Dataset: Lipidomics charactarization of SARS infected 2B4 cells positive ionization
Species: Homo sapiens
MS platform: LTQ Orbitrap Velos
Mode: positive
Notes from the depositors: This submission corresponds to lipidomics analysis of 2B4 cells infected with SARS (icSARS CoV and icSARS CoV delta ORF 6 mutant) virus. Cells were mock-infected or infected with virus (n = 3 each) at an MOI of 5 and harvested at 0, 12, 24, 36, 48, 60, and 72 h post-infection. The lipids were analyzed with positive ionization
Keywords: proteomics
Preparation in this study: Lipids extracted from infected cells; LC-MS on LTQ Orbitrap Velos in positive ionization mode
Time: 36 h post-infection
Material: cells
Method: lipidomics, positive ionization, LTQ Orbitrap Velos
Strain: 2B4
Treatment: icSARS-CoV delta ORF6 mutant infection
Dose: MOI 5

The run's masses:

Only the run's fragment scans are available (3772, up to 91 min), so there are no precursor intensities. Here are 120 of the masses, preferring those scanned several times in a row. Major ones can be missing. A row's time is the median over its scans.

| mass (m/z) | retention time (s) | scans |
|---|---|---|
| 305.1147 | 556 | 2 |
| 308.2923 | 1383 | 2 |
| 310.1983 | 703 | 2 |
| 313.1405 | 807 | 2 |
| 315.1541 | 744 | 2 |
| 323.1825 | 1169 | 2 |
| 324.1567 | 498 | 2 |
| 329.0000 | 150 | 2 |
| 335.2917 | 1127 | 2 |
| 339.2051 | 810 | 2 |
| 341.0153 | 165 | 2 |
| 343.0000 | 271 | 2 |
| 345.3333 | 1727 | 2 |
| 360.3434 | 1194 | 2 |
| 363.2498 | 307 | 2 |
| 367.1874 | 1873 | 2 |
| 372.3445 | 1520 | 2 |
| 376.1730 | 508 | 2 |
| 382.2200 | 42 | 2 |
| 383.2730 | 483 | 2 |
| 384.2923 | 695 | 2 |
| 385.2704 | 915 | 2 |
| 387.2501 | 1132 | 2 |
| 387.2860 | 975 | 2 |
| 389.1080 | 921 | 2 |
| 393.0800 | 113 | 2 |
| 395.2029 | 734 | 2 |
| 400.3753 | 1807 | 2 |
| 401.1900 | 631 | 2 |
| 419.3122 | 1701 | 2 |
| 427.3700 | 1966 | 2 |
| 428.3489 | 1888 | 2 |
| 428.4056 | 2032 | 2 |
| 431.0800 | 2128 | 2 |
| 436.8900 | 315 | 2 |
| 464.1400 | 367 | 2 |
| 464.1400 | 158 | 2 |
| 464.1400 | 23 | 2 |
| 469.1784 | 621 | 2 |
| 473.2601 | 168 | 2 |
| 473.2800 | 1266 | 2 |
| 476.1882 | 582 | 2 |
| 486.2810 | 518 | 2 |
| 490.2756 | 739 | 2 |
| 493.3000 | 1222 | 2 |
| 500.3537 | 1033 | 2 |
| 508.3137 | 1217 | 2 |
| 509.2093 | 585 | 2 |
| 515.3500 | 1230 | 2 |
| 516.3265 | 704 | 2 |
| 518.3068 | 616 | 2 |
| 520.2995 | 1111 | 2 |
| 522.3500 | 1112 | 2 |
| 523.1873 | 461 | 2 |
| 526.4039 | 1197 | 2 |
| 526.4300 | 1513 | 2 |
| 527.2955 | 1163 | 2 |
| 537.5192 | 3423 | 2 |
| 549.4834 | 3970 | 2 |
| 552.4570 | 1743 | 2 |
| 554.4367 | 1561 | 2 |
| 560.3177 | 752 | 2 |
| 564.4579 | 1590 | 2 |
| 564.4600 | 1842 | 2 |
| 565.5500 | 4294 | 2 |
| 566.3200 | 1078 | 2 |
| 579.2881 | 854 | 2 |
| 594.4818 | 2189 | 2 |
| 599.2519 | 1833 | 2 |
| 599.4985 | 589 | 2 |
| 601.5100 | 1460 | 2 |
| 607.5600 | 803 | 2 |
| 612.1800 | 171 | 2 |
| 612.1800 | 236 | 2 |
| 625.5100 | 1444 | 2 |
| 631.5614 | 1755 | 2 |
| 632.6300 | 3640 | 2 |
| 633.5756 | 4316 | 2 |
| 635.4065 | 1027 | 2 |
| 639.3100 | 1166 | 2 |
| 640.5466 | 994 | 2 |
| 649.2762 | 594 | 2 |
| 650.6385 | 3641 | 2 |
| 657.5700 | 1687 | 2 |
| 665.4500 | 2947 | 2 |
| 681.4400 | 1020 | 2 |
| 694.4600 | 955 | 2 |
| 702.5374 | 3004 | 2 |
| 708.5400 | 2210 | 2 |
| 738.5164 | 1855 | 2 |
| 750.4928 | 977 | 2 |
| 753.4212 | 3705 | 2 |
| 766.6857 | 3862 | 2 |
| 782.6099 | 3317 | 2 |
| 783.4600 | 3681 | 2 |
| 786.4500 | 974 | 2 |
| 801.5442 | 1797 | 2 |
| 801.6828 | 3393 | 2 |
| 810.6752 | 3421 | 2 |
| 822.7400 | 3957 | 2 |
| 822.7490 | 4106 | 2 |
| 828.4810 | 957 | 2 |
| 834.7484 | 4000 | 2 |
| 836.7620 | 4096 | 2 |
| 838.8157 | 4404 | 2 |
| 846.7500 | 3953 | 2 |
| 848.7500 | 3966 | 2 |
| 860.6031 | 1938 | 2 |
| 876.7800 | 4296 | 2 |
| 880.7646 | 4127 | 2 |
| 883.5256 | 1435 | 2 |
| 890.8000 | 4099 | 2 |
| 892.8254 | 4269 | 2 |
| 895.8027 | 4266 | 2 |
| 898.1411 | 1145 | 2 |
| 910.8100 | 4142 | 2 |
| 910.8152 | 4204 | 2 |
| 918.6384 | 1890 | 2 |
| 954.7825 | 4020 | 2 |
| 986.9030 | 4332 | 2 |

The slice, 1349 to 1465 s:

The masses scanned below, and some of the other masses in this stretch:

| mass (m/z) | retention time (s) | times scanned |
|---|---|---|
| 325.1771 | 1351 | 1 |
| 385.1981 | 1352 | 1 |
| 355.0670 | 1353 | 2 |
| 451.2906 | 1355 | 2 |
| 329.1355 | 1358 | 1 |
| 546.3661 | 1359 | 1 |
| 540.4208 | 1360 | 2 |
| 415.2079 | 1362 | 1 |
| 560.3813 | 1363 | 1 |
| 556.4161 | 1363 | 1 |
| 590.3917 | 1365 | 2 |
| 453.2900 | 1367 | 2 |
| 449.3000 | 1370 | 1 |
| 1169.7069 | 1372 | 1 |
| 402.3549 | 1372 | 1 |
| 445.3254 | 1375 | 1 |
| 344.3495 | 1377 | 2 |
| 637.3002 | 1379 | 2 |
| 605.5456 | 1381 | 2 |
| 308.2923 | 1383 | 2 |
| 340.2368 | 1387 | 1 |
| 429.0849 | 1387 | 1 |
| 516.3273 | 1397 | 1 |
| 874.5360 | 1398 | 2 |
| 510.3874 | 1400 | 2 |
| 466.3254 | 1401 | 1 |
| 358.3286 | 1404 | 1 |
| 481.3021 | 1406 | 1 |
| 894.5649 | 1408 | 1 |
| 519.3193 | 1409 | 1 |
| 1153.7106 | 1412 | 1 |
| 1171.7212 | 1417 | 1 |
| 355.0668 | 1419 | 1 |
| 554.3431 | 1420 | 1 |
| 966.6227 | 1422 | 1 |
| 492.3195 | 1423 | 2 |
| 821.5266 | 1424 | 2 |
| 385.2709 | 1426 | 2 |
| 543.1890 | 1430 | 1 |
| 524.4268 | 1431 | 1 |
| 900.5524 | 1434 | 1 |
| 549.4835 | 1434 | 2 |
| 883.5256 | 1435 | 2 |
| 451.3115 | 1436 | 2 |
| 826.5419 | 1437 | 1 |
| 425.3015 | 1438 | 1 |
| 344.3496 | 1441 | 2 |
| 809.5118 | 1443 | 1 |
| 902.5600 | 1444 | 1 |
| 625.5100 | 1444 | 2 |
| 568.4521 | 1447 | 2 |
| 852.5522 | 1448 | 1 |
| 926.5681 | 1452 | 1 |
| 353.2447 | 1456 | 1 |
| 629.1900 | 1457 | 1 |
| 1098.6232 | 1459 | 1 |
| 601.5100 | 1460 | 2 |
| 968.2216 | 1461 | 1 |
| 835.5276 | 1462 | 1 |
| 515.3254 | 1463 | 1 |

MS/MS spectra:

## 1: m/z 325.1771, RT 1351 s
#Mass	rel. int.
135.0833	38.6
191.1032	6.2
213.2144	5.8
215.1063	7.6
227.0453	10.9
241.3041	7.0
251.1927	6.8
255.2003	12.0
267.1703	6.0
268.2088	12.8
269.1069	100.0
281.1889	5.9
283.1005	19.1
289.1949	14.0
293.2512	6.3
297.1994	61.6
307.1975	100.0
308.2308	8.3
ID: Ion formula probably C21H25O3+. A better scan would help confirm this. Much of the strong signal is not assigned to this ion.

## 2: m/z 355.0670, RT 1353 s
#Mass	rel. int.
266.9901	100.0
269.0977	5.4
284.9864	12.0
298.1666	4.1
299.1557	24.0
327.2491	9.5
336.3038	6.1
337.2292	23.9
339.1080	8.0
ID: Reads as siloxane background ion. A better scan would help confirm this. Confidence 0.93.

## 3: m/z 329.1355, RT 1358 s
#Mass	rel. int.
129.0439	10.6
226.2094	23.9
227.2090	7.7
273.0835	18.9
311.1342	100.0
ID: Ion formula probably C19H21O5+. A better scan would help confirm this. Much of the strong signal is not assigned to this ion.

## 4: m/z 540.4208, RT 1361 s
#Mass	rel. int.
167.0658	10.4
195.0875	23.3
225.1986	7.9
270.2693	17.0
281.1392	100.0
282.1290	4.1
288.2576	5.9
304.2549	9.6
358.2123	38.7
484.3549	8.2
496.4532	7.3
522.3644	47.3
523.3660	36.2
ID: Ion formula probably C31H58NO6+. A better scan would help confirm this.

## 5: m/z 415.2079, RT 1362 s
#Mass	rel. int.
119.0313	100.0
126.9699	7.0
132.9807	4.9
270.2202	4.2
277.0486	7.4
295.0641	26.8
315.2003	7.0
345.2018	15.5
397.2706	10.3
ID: Ion formula probably C24H31O6+. A better scan would help confirm this. Much of the strong signal is not assigned to this ion.

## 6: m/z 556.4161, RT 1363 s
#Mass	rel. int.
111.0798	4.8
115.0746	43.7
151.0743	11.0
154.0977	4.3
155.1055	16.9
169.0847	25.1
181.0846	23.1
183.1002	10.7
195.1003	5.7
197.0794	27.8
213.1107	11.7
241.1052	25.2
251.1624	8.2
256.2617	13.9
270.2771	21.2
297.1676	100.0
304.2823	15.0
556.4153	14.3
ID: Ion formula probably C31H58NO7+. Confidence 0.64.

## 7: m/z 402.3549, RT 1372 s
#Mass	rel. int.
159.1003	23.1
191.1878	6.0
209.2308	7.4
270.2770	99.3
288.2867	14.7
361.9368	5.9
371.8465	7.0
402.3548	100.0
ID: Ion formula probably C23H48NO4+. Confidence 0.72.

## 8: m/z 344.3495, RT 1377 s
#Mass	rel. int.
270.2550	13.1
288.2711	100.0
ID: The ion is C21H46NO2+. A better scan would help confirm this. Much of the strong signal is not assigned to this ion.

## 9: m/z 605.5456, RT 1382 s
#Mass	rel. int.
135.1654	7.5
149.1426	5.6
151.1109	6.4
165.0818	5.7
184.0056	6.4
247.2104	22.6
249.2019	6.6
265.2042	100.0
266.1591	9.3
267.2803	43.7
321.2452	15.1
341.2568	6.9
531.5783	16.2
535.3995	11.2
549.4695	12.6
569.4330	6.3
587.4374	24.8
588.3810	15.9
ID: The ion is C39H73O4+. A better scan would help confirm this.

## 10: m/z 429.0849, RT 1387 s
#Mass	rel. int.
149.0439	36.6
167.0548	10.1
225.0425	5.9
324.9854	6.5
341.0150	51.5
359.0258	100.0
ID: Reads as siloxane background ion. Confidence 0.95.

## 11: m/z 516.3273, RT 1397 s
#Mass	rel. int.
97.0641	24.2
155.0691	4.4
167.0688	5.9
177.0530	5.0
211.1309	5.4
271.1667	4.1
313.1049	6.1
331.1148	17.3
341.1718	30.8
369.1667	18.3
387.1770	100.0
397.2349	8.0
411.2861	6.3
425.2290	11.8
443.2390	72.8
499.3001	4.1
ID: Likely formula C30H42O6 ([M+NH4]+, ion C30H46NO6+). Confidence 0.81.

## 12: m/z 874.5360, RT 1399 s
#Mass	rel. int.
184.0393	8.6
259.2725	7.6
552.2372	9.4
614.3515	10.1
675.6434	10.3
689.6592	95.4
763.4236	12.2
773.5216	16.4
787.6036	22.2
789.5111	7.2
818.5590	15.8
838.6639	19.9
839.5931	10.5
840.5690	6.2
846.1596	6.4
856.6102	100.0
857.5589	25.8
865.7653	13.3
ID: Ion formula probably C45H81NO13P+. Another ion of the same compound would help confirm this. Much of the strong signal is not assigned to this ion.

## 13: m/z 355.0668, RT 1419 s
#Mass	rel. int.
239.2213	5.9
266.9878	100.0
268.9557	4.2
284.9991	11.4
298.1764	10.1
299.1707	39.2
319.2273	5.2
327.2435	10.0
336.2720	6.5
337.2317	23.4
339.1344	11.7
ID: Reads as siloxane background ion. A better scan would help confirm this. Confidence 0.93.

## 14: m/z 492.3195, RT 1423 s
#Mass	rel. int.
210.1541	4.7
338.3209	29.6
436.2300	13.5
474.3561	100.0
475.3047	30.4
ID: Ion formula probably C28H47NO4P+. Another ion of the same compound would help confirm this. Much of the strong signal is not assigned to this ion.

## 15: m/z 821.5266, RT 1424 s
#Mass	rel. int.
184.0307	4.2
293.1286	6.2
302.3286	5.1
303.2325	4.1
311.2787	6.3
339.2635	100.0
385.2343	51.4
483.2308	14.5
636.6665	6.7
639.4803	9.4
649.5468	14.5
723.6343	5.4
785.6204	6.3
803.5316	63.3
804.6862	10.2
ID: Likely formula C46H77O10P ([M+H]+, ion C46H78O10P+). Confidence 0.85. Likely class: Glycerophospholipids. A better scan would help confirm this.

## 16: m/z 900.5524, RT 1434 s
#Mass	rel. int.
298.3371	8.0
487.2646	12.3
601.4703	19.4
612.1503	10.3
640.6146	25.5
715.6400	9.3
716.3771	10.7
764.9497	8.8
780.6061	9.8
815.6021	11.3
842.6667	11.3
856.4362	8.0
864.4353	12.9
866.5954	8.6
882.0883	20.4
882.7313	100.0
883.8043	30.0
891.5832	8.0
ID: The ion is C47H83NO13P+. Another ion of the same compound would help confirm this.

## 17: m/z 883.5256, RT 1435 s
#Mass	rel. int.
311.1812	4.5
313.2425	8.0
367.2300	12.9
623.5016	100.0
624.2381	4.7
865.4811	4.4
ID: Ion formula probably C47H80O13P+.

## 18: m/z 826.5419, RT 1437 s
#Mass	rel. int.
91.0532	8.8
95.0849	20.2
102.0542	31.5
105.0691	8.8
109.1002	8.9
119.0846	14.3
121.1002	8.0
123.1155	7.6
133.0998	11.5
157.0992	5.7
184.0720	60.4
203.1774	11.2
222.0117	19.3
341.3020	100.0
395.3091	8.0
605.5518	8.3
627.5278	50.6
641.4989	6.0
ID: Fragments with one fitting formula: 133.0998 C10H13+, 119.0846 C9H11+, 109.1002 C8H13+, 102.0542 C4H8NO2+, 95.0849 C7H11+. Formula: undetermined. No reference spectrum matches.

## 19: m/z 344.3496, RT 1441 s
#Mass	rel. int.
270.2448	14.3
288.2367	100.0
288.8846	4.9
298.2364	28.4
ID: Ion formula probably C21H46NO2+. A better scan would help confirm this. Much of the strong signal is not assigned to this ion.

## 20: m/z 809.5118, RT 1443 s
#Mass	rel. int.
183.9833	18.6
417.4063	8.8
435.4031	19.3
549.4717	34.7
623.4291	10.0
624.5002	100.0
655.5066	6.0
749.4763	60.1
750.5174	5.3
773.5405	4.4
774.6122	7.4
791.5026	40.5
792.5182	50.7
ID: Mass differences fit H2O to 791.5026. Ion formula probably C41H78O13P+. A better scan would help confirm this.

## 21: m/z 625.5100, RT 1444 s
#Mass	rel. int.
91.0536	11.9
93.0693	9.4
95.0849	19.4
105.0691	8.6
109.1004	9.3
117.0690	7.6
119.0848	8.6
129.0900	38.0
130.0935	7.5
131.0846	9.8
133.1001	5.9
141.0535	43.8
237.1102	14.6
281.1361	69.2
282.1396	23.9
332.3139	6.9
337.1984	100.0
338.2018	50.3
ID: Fragments with one fitting formula: 141.0535 C7H9O3+, 131.0846 C10H11+, 129.0900 C7H13O2+, 95.0849 C7H11+, 91.0536 C7H7+. Formula: undetermined. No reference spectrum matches.

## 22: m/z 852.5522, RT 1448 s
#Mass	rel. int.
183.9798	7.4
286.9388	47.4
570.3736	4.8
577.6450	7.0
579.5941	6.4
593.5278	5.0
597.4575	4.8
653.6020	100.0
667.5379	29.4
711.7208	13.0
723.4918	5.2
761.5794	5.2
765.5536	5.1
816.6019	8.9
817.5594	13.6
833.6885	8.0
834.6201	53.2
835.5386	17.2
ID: Ion formula probably C43H83NO13P+. A better scan would help confirm this.

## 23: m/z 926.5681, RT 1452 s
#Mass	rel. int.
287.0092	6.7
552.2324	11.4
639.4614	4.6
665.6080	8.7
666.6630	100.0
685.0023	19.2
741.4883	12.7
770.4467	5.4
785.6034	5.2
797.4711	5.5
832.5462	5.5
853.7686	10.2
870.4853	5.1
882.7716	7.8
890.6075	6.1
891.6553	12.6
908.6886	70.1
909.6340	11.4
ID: Ion formula probably C49H85NO13P+. Much of the strong signal is not assigned to this ion.

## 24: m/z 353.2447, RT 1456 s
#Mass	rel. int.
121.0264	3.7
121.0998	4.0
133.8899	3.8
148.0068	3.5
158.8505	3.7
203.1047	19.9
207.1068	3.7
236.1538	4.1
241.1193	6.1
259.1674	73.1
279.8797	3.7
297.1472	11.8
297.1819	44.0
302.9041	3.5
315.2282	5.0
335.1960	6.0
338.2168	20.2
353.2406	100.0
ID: Mass differences fit C4H8 to 297.1819. Fragments with one fitting formula: 121.0998 C9H13+. Candidate ion formulas, none certain: C24H33O2+, score 0.77. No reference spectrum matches.

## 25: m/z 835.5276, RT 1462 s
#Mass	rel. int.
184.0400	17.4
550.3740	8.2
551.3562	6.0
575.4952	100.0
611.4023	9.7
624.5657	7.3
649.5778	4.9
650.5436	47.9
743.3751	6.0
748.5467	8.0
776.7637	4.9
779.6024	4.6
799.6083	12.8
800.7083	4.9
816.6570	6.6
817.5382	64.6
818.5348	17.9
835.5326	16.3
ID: Ion formula probably C43H80O13P+. A better scan would help confirm this.

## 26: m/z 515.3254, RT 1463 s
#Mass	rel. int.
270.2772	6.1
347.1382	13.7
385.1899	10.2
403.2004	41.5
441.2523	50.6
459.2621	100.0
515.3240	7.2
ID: Ion formula probably C31H48O4P+. Confidence 0.57.

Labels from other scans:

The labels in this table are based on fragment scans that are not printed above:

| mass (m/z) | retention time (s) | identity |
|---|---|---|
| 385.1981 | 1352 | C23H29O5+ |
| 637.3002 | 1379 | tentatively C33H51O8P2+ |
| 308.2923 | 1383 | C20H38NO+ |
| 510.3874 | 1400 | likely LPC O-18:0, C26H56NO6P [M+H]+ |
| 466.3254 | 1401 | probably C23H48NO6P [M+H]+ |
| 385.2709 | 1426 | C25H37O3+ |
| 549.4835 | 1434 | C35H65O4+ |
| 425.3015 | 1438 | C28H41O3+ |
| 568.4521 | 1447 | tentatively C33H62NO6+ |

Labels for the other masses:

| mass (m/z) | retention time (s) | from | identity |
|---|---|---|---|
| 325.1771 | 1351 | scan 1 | tentatively C21H25O3+ (the spectrum may be mixed) |
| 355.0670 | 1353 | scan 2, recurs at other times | probably a siloxane background ion (perhaps background, or a peak's tail) |
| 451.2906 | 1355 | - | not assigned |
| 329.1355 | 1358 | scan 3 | tentatively C19H21O5+ (the spectrum may be mixed) |
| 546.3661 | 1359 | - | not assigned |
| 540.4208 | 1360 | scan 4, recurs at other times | tentatively C31H58NO6+ (perhaps background, or a peak's tail) |
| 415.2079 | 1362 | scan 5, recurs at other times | tentatively C24H31O6+ (the spectrum may be mixed) (perhaps background, or a peak's tail) |
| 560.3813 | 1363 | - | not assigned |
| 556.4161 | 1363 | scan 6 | tentatively C31H58NO7+ |
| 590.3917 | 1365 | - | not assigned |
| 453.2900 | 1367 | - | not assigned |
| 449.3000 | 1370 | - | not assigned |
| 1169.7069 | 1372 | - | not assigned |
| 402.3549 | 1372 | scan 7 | tentatively C23H48NO4+ |
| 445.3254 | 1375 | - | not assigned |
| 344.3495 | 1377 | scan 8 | probably C21H46NO2+ (the spectrum may be mixed) |
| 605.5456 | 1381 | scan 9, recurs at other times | probably C39H73O4+ (perhaps background, or a peak's tail) |
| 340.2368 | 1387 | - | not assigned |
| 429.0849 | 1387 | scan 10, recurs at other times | probably a siloxane background ion (perhaps background, or a peak's tail) |
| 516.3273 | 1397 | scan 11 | probably C30H42O6 [M+NH4]+ |
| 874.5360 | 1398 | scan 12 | tentatively C45H81NO13P+ (the spectrum may be mixed) |
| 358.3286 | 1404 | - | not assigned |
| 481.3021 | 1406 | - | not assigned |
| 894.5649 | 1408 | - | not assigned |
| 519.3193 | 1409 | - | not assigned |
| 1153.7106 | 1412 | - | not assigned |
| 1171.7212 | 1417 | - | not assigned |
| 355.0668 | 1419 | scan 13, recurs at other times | probably a siloxane background ion (perhaps background, or a peak's tail) |
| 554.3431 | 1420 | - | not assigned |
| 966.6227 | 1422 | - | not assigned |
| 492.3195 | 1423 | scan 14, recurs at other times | tentatively C28H47NO4P+ (the spectrum may be mixed) (perhaps background, or a peak's tail) |
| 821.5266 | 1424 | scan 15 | probably C46H77O10P [M+H]+ |
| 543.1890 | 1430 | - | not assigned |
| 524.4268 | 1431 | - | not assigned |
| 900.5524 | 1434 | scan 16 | probably C47H83NO13P+ |
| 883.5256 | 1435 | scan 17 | tentatively C47H80O13P+ |
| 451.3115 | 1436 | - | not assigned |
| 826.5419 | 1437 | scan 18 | not assigned |
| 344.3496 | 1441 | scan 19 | tentatively C21H46NO2+ (the spectrum may be mixed) |
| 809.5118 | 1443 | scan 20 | tentatively C41H78O13P+ |
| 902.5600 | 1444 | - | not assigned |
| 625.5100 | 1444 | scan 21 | not assigned |
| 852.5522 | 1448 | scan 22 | tentatively C43H83NO13P+ |
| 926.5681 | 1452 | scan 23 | tentatively C49H85NO13P+ (the spectrum may be mixed) |
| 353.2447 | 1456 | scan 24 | not assigned |
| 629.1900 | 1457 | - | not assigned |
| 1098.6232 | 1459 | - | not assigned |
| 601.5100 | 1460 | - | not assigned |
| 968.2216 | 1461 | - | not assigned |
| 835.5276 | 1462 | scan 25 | tentatively C43H80O13P+ |
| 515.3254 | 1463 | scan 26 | tentatively C31H48O4P+ |